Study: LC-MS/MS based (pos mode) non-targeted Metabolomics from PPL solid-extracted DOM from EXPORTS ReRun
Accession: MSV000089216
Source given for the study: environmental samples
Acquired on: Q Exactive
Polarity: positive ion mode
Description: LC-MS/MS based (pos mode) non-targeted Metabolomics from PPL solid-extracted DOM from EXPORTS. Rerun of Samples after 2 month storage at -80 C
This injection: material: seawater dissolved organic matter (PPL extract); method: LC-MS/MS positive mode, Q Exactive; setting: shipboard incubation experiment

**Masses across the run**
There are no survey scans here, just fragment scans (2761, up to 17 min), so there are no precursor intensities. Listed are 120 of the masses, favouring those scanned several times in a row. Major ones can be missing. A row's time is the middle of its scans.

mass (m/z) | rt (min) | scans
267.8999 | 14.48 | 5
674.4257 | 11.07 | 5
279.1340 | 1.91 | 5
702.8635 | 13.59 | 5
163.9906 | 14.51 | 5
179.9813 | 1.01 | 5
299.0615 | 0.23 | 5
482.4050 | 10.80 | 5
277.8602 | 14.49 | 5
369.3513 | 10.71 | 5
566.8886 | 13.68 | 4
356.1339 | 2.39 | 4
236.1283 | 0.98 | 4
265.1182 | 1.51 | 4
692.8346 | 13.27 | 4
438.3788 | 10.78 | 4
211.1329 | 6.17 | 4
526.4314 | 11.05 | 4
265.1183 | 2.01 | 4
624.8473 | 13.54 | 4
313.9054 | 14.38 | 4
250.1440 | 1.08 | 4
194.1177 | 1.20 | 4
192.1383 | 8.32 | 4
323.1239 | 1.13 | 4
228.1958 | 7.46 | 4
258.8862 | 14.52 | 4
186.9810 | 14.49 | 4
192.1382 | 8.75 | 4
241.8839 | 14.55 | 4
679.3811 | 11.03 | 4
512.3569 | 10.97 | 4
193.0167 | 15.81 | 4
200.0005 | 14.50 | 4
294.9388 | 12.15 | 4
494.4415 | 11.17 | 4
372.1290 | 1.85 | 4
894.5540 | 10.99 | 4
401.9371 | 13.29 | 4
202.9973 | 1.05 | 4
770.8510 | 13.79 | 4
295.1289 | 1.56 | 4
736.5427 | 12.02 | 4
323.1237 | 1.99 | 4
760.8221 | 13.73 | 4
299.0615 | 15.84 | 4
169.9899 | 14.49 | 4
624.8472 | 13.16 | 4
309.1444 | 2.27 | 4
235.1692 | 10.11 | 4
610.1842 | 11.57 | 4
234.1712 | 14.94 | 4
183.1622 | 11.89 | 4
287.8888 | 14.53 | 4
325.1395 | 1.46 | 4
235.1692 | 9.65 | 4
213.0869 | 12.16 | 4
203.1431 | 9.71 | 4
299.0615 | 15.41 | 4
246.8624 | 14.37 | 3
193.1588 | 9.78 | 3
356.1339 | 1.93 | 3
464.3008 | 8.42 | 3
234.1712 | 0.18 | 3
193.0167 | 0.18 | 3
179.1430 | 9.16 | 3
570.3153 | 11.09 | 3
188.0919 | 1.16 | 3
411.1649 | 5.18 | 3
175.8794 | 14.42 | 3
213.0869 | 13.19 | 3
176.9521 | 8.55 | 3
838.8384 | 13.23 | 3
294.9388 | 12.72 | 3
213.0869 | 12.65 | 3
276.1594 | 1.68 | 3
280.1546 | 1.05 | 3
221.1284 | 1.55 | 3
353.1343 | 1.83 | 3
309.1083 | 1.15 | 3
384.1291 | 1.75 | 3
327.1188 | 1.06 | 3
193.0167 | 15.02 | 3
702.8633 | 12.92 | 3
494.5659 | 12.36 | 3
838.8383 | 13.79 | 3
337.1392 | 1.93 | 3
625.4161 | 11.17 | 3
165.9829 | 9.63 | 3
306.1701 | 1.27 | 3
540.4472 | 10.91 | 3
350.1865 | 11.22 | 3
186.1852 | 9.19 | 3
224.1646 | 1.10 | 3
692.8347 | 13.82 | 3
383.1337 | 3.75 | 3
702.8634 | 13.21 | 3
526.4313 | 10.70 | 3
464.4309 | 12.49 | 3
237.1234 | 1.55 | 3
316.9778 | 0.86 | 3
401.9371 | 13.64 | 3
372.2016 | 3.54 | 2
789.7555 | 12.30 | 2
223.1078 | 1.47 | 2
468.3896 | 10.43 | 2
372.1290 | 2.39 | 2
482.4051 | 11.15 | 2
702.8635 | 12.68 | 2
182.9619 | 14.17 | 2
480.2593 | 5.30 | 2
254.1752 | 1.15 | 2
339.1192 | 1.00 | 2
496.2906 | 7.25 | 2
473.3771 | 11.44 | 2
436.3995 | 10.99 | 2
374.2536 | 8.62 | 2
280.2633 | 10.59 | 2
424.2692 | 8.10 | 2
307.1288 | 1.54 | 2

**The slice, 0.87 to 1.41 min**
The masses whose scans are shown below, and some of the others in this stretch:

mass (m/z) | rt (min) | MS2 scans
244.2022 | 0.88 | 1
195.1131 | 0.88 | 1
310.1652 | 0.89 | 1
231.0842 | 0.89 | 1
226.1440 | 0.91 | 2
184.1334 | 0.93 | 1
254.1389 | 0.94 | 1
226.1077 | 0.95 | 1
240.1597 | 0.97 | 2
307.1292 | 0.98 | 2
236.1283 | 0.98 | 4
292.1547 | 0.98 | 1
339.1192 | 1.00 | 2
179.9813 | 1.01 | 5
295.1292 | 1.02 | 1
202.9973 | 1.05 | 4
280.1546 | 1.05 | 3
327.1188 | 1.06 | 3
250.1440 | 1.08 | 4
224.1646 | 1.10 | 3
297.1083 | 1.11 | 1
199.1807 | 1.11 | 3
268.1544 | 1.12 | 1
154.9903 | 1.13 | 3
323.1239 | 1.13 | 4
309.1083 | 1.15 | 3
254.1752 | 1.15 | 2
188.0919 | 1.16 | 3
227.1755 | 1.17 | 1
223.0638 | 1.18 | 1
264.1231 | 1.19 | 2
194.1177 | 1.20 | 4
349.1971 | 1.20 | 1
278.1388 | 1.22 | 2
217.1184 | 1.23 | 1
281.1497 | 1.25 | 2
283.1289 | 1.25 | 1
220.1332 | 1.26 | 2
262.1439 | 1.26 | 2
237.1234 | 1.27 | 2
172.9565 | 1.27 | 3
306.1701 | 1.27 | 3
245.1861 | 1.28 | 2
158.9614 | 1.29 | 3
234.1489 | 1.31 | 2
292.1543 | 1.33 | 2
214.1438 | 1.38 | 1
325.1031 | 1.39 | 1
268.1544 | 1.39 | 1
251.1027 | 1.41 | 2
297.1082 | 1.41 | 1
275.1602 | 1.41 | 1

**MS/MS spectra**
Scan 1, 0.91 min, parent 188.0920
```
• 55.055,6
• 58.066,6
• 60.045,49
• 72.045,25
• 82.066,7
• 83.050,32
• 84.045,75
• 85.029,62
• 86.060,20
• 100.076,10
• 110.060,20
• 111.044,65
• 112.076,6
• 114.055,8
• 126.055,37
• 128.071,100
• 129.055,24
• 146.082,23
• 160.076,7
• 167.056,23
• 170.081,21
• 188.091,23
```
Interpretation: Composition C8H14NO4+; not identified further. Estimated probability 1.00.
Annotated peaks: 188.091 = C8H14NO4+ precursor | 170.081 = C8H12NO3+ loss of H2O | 146.082 = C6H12NO3+ loss of C2H2O | 129.055 = C6H9O3+ loss of C2H5NO | 128.071 = C6H10NO2+ loss of C2H4O2 | 126.055 = C6H8NO2+ loss of C2H6O2 | 114.055 = C5H8NO2+ loss of C3H6O2 | 112.076 = C6H10NO+ loss of C2H4O3 | 111.044 = C6H7O2+ loss of C2H7NO2 | 110.060 = C6H8NO+ loss of C2H6O3 | 100.076 = C5H10NO+ loss of C3H4O3 | 86.060 = C4H8NO+ loss of C4H6O3 | 85.029 = C4H5O2+ loss of C4H9NO2 | 84.045 = C4H6NO+ loss of C4H8O3 | 83.050 = C5H7O+ loss of C3H7NO3 | 82.066 = C5H8N+ loss of C3H6O4 | 72.045 = C3H6NO+ loss of C5H8O3 | 60.045 = C2H6NO+ loss of C6H8O3 | 58.066 = C3H8N+ loss of C5H6O4 | 55.055 = C4H7+ loss of C4H7NO4

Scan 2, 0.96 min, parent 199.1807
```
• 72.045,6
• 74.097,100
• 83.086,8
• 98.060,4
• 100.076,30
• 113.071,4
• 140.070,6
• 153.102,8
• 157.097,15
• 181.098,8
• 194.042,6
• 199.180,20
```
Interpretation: C11H23N2O+; most likely C11H22N2O as [M+H]+. No structure assigned. Estimated probability 0.91.
Structure candidates for C11H22N2O [M+H]+, most likely first: 3-cyclohexyl-1,1-diethylurea, CCN(CC)C(=O)NC1CCCCC1: 20% | other: 80%
Annotated peaks: 199.180 = C11H23N2O+ precursor | 113.071 = C5H9N2O+ loss of C6H14 | 100.076 = C5H10NO+ loss of C6H13N | 98.060 = C5H8NO+ loss of C6H15N | 83.086 = C6H11+ loss of C5H12N2O | 74.097 = C4H12N+ loss of C7H11NO | 72.045 = C3H6NO+ loss of C8H17N

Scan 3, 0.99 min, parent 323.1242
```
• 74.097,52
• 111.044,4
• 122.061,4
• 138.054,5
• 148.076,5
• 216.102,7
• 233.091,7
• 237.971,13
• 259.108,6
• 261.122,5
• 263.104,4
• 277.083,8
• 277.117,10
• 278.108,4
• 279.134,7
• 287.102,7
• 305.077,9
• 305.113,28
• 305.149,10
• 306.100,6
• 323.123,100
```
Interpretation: Composition C15H19N2O6+; not identified further. Estimated probability 0.96.
Annotated peaks: 323.123 = C15H19N2O6+ precursor | 305.113 = C15H17N2O5+ loss of H2O | 279.134 = C14H19N2O4+ loss of CO2 | 277.083 = C13H13N2O5+ loss of C2H6O | 263.104 = C13H15N2O4+ loss of C2H4O2 | 259.108 = C14H15N2O3+ loss of CH2O2 + H2O | 216.102 = C13H14NO2+ loss of C2H5NO4 | 148.076 = C9H10NO+ loss of C6H9NO5 | 138.054 = C7H8NO2+ loss of C8H11NO4 | 122.061 = C7H8NO+ | 111.044 = C6H7O2+ | 74.097 = C4H12N+

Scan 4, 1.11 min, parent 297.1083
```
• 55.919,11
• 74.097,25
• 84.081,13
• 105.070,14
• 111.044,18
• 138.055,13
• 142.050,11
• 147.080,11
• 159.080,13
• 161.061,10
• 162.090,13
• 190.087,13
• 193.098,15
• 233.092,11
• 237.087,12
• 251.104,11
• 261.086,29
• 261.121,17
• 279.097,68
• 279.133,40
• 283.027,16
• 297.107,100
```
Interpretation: C13H17N2O6+; most likely C13H16N2O6 as [M+H]+. No structure assigned.

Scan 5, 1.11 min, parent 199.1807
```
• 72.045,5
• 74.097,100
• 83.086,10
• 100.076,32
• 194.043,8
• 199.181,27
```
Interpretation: C11H23N2O+; most likely C11H22N2O as [M+H]+. No structure assigned. Estimated probability 0.95.
Structure candidates for C11H22N2O [M+H]+, most likely first: 3-cyclohexyl-1,1-diethylurea, CCN(CC)C(=O)NC1CCCCC1: 20% | other: 80%
Annotated peaks: 199.181 = C11H23N2O+ precursor | 100.076 = C5H10NO+ loss of C6H13N | 83.086 = C6H11+ loss of C5H12N2O | 74.097 = C4H12N+ loss of C7H11NO | 72.045 = C3H6NO+ loss of C8H17N

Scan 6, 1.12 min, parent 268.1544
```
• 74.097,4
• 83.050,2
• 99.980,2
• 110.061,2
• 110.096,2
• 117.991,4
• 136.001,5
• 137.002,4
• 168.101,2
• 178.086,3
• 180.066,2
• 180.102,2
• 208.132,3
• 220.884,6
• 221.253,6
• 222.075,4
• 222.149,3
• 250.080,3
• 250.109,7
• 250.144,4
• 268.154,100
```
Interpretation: Best ion formula, uncertain: C14H22NO4+.

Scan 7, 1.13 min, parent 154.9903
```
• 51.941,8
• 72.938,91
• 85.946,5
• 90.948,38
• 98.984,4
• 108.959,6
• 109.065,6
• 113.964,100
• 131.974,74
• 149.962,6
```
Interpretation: Reads as inorganic or metal-containing ion. Estimated probability 0.80.

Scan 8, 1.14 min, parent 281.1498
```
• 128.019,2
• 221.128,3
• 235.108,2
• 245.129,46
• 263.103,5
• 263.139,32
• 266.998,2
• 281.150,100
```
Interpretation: Composition C14H21N2O4+; not identified further. Estimated probability 0.99.
Structure candidates for C14H20N2O4 [M+H]+, most likely first: NCCCC(NC(Cc1ccccc1)C(=O)O)C(=O)O: 16% | 2,5-bis(propylamino)terephthalic acid, CCCNc1cc(C(=O)O)c(NCCC)cc1C(=O)O: 9% | other: 75%
Annotated peaks: 281.150 = C14H21N2O4+ precursor | 245.129 = C14H17N2O2+ loss of 2 H2O | 235.108 = C12H15N2O3+ loss of C2H6O

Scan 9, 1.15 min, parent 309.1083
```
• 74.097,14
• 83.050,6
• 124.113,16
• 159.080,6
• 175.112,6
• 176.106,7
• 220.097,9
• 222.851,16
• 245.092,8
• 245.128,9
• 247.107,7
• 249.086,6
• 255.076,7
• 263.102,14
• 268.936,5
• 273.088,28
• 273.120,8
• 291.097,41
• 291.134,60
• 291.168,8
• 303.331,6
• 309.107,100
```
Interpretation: Losses from the precursor: H2O to 291.097, 2 H2O to 273.088, CH2O2 to 263.102, CH2O2 + H2O to 245.092. Fragments with one fitting formula: 159.080 C11H11O+, 124.113 C8H14N+, 74.097 C4H12N+.

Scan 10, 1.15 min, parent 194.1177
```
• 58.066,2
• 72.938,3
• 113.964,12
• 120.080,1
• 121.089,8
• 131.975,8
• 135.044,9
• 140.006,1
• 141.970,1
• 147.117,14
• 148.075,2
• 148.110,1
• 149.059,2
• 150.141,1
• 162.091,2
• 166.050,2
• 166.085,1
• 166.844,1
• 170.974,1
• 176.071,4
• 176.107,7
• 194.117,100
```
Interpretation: Composition C11H16NO2+; not identified further. This scan alone may not settle the call.

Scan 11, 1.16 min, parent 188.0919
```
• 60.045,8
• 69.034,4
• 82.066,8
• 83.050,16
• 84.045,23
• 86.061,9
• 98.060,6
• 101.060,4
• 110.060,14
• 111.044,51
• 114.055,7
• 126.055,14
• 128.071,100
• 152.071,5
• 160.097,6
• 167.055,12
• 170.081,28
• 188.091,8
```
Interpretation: Composition C8H14NO4+; not identified further. Estimated probability 1.00. Likely class: Organooxygen compounds. May be an in-source fragment.
Annotated peaks: 188.091 = C8H14NO4+ precursor | 170.081 = C8H12NO3+ loss of H2O | 160.097 = C7H14NO3+ loss of CO | 152.071 = C8H10NO2+ loss of 2 H2O | 128.071 = C6H10NO2+ loss of C2H4O2 | 126.055 = C6H8NO2+ loss of C2H6O2 | 114.055 = C5H8NO2+ loss of C3H6O2 | 111.044 = C6H7O2+ loss of C2H7NO2 | 110.060 = C6H8NO+ loss of C2H6O3 | 101.060 = C5H9O2+ loss of C3H5NO2 | 98.060 = C5H8NO+ loss of C3H6O3 | 86.061 = C4H8NO+ loss of C4H6O3 | 84.045 = C4H6NO+ loss of C4H8O3 | 83.050 = C5H7O+ loss of C3H7NO3 | 82.066 = C5H8N+ loss of C3H6O4 | 69.034 = C4H5O+ loss of C4H9NO3 | 60.045 = C2H6NO+ loss of C6H8O3

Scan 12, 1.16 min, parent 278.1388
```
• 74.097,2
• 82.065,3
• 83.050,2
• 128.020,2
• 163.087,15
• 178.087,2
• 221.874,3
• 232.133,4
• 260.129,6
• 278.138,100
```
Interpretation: Best ion formula, uncertain: C15H20NO4+. This scan alone may not settle the call.

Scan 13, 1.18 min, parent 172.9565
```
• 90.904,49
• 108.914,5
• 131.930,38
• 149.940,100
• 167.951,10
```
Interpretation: Reads as inorganic or metal-containing ion. Estimated probability 0.80.

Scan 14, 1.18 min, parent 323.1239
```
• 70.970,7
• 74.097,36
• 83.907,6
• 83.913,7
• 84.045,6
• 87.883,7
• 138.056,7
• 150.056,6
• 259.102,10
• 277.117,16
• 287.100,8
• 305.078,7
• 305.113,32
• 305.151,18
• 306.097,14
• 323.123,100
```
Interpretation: C15H19N2O6+; most likely C15H18N2O6 as [M+H]+. No structure assigned. This scan alone may not settle the call. Estimated probability 0.76.
Annotated peaks: 323.123 = C15H19N2O6+ precursor | 306.097 = C15H16NO6+ loss of NH3 | 305.113 = C15H17N2O5+ loss of H2O | 138.056 = C7H8NO2+ loss of C8H11NO4 | 84.045 = C4H6NO+ | 74.097 = C4H12N+

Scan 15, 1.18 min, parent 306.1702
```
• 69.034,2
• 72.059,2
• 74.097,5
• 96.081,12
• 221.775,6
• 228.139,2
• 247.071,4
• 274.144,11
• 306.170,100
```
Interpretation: Best ion formula, uncertain: C17H24NO4+. Estimated probability 0.72.
Annotated peaks: 306.170 = C17H24NO4+ precursor | 274.144 = C16H20NO3+ loss of CH4O | 228.139 = C15H18NO+ loss of C2H6O3 | 96.081 = C6H10N+ | 74.097 = C4H12N+ | 69.034 = C4H5O+

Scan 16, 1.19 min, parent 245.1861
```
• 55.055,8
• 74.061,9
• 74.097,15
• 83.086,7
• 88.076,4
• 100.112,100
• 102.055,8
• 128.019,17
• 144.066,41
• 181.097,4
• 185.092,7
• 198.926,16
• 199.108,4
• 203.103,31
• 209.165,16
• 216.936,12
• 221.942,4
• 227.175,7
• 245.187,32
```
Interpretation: C12H25N2O3+; most likely C12H24N2O3 as [M+H]+. No structure assigned. Estimated probability 0.93.
Structure candidates for C12H24N2O3 [M+H]+, most likely first: 6-(6-aminohexylamino)-6-oxohexanoic acid, NCCCCCCNC(=O)CCCCC(=O)O (in silico): 19% | other: 81%
Annotated peaks: 245.187 = C12H25N2O3+ precursor | 227.175 = C12H23N2O2+ loss of H2O | 209.165 = C12H21N2O+ loss of 2 H2O | 144.066 = C6H10NO3+ loss of C6H15N | 102.055 = C4H8NO2+ loss of C8H17NO | 100.112 = C6H14N+ loss of C6H11NO3 | 88.076 = C4H10NO+ loss of C8H15NO2 | 83.086 = C6H11+ loss of C6H14N2O3 | 74.097 = C4H12N+ loss of C8H13NO3 | 74.061 = C3H8NO+ loss of C9H17NO2 | 55.055 = C4H7+ loss of C8H18N2O3

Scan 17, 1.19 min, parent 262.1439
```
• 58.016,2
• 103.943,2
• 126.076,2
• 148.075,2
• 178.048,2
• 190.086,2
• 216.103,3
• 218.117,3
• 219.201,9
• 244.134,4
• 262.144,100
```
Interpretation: Best ion formula, uncertain: C15H20NO3+.

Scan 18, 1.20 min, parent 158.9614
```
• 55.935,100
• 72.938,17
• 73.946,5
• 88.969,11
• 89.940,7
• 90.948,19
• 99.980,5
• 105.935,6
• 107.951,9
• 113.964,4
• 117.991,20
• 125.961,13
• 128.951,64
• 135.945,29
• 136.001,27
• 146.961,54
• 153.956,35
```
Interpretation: Reads as salt cluster ion. Estimated probability 0.80.

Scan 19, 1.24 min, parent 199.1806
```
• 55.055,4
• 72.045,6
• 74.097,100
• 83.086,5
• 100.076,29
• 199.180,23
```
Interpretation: C11H23N2O+; most likely C11H22N2O as [M+H]+. No structure assigned. Estimated probability 0.95. Likely class: Organic carbonic acids and derivatives.
Structure candidates for C11H22N2O [M+H]+, most likely first: 3-cyclohexyl-1,1-diethylurea, CCN(CC)C(=O)NC1CCCCC1: 20% | other: 80%
Annotated peaks: 199.180 = C11H23N2O+ precursor | 100.076 = C5H10NO+ loss of C6H13N | 83.086 = C6H11+ loss of C5H12N2O | 74.097 = C4H12N+ loss of C7H11NO | 72.045 = C3H6NO+ loss of C8H17N | 55.055 = C4H7+ loss of C7H16N2O

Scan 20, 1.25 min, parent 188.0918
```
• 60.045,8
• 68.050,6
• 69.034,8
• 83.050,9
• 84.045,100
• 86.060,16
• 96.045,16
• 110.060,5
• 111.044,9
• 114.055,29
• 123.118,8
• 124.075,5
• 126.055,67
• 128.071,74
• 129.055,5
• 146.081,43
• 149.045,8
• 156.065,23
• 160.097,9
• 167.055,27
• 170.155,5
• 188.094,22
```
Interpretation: Composition C8H14NO4+; not identified further. Estimated probability 1.00.
Annotated peaks: 188.094 = C8H14NO4+ precursor | 160.097 = C7H14NO3+ loss of CO | 156.065 = C7H10NO3+ loss of CH4O | 146.081 = C6H12NO3+ loss of C2H2O | 129.055 = C6H9O3+ loss of C2H5NO | 128.071 = C6H10NO2+ loss of C2H4O2 | 126.055 = C6H8NO2+ loss of C2H6O2 | 124.075 = C7H10NO+ loss of CH2O2 + H2O | 114.055 = C5H8NO2+ loss of C3H6O2 | 111.044 = C6H7O2+ loss of C2H7NO2 | 110.060 = C6H8NO+ loss of C2H6O3 | 96.045 = C5H6NO+ loss of C3H8O3 | 86.060 = C4H8NO+ loss of C4H6O3 | 84.045 = C4H6NO+ loss of C4H8O3 | 83.050 = C5H7O+ loss of C3H7NO3 | 69.034 = C4H5O+ loss of C4H9NO3 | 68.050 = C4H6N+ loss of C4H8O4 | 60.045 = C2H6NO+ loss of C6H8O3

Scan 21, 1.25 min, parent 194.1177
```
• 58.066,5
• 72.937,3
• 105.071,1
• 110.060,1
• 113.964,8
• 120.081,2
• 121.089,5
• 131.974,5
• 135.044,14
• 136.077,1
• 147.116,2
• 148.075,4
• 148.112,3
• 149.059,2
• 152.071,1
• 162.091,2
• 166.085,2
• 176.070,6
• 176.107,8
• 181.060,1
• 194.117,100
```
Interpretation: Composition C11H16NO2+; not identified further. Estimated probability 1.00.
Annotated peaks: 194.117 = C11H16NO2+ precursor | 176.107 = C11H14NO+ loss of H2O | 162.091 = C10H12NO+ loss of CH4O | 152.071 = C8H10NO2+ loss of C3H6 | 148.112 = C10H14N+ loss of CH2O2 | 148.075 = C9H10NO+ loss of C2H6O | 135.044 = C8H7O2+ loss of C3H9N | 121.089 = C8H11N+• | 120.081 = C8H10N+ loss of C3H6O2 | 110.060 = C6H8NO+ loss of C5H8O | 105.071 = C8H9+ loss of C3H7NO2 | 58.066 = C3H8N+ loss of C8H8O2

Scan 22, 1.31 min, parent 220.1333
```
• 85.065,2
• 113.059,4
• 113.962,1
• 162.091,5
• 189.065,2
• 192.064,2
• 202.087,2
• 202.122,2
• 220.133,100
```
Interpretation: Composition C13H18NO2+; not identified further. Estimated probability 0.95.
Annotated peaks: 220.133 = C13H18NO2+ precursor | 202.122 = C13H16NO+ loss of H2O | 162.091 = C10H12NO+ loss of C3H6O | 113.059 = C6H9O2+ loss of C7H9N | 85.065 = C5H9O+ loss of C8H9NO

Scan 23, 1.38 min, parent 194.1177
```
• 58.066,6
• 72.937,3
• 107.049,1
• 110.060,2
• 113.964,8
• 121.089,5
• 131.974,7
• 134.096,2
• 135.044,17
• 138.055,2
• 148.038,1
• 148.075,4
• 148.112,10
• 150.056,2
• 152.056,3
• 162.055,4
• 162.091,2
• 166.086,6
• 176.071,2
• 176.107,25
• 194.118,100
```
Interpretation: Composition C11H16NO2+; not identified further. Estimated probability 1.00.
Annotated peaks: 194.118 = C11H16NO2+ precursor | 176.107 = C11H14NO+ loss of H2O | 166.086 = C9H12NO2+ loss of C2H4 | 162.091 = C10H12NO+ loss of CH4O | 150.056 = C8H8NO2+ loss of C3H8 | 148.112 = C10H14N+ loss of CH2O2 | 148.075 = C9H10NO+ loss of C2H6O | 138.055 = C7H8NO2+ loss of C4H8 | 135.044 = C8H7O2+ loss of C3H9N | 134.096 = C9H12N+ loss of C2H4O2 | 121.089 = C8H11N+• | 110.060 = C6H8NO+ loss of C5H8O | 107.049 = C7H7O+ loss of C4H9NO | 58.066 = C3H8N+ loss of C8H8O2

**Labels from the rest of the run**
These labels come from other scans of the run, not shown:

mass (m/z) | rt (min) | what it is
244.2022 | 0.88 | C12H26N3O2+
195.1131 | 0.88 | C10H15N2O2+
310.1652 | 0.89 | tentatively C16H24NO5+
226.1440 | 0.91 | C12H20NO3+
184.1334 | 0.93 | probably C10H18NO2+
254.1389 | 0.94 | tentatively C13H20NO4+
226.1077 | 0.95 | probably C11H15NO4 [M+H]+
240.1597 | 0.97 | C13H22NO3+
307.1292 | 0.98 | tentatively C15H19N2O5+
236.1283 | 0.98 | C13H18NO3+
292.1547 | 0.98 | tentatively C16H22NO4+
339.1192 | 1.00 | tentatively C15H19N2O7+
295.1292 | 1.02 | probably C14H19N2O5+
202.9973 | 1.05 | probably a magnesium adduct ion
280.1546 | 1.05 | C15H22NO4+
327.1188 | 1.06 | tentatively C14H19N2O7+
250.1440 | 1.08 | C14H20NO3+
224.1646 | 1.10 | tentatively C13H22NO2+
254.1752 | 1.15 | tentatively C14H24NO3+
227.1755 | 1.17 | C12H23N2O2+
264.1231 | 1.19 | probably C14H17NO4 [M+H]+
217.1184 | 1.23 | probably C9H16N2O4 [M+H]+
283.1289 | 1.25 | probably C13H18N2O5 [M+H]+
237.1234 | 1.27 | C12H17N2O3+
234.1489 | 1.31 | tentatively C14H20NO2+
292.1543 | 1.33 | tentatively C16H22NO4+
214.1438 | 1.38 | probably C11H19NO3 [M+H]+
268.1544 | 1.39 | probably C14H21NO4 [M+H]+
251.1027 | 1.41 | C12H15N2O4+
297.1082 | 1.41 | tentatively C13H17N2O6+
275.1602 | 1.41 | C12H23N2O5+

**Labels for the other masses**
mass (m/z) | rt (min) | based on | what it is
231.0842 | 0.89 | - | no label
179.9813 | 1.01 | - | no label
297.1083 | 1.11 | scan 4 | probably C13H16N2O6 [M+H]+
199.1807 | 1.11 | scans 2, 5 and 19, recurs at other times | probably C11H22N2O [M+H]+ (perhaps background, or a peak's tail)
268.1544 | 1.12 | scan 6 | tentatively C14H22NO4+
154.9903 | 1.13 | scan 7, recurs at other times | probably an inorganic or metal-containing ion (perhaps background, or a peak's tail)
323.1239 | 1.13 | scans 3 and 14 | probably C15H18N2O6 [M+H]+
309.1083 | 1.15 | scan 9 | no label
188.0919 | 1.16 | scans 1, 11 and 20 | C8H14NO4+
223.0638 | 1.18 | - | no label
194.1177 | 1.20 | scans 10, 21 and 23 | probably C11H16NO2+
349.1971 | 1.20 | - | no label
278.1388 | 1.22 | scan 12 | tentatively C15H20NO4+
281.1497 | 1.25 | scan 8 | C14H21N2O4+
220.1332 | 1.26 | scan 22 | C13H18NO2+
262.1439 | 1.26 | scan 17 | tentatively C15H20NO3+
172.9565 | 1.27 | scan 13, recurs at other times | probably an inorganic or metal-containing ion (perhaps background, or a peak's tail)
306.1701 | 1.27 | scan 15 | tentatively C17H24NO4+
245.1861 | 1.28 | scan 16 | probably C12H24N2O3 [M+H]+
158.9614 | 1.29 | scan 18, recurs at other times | probably a salt cluster ion (perhaps background, or a peak's tail)
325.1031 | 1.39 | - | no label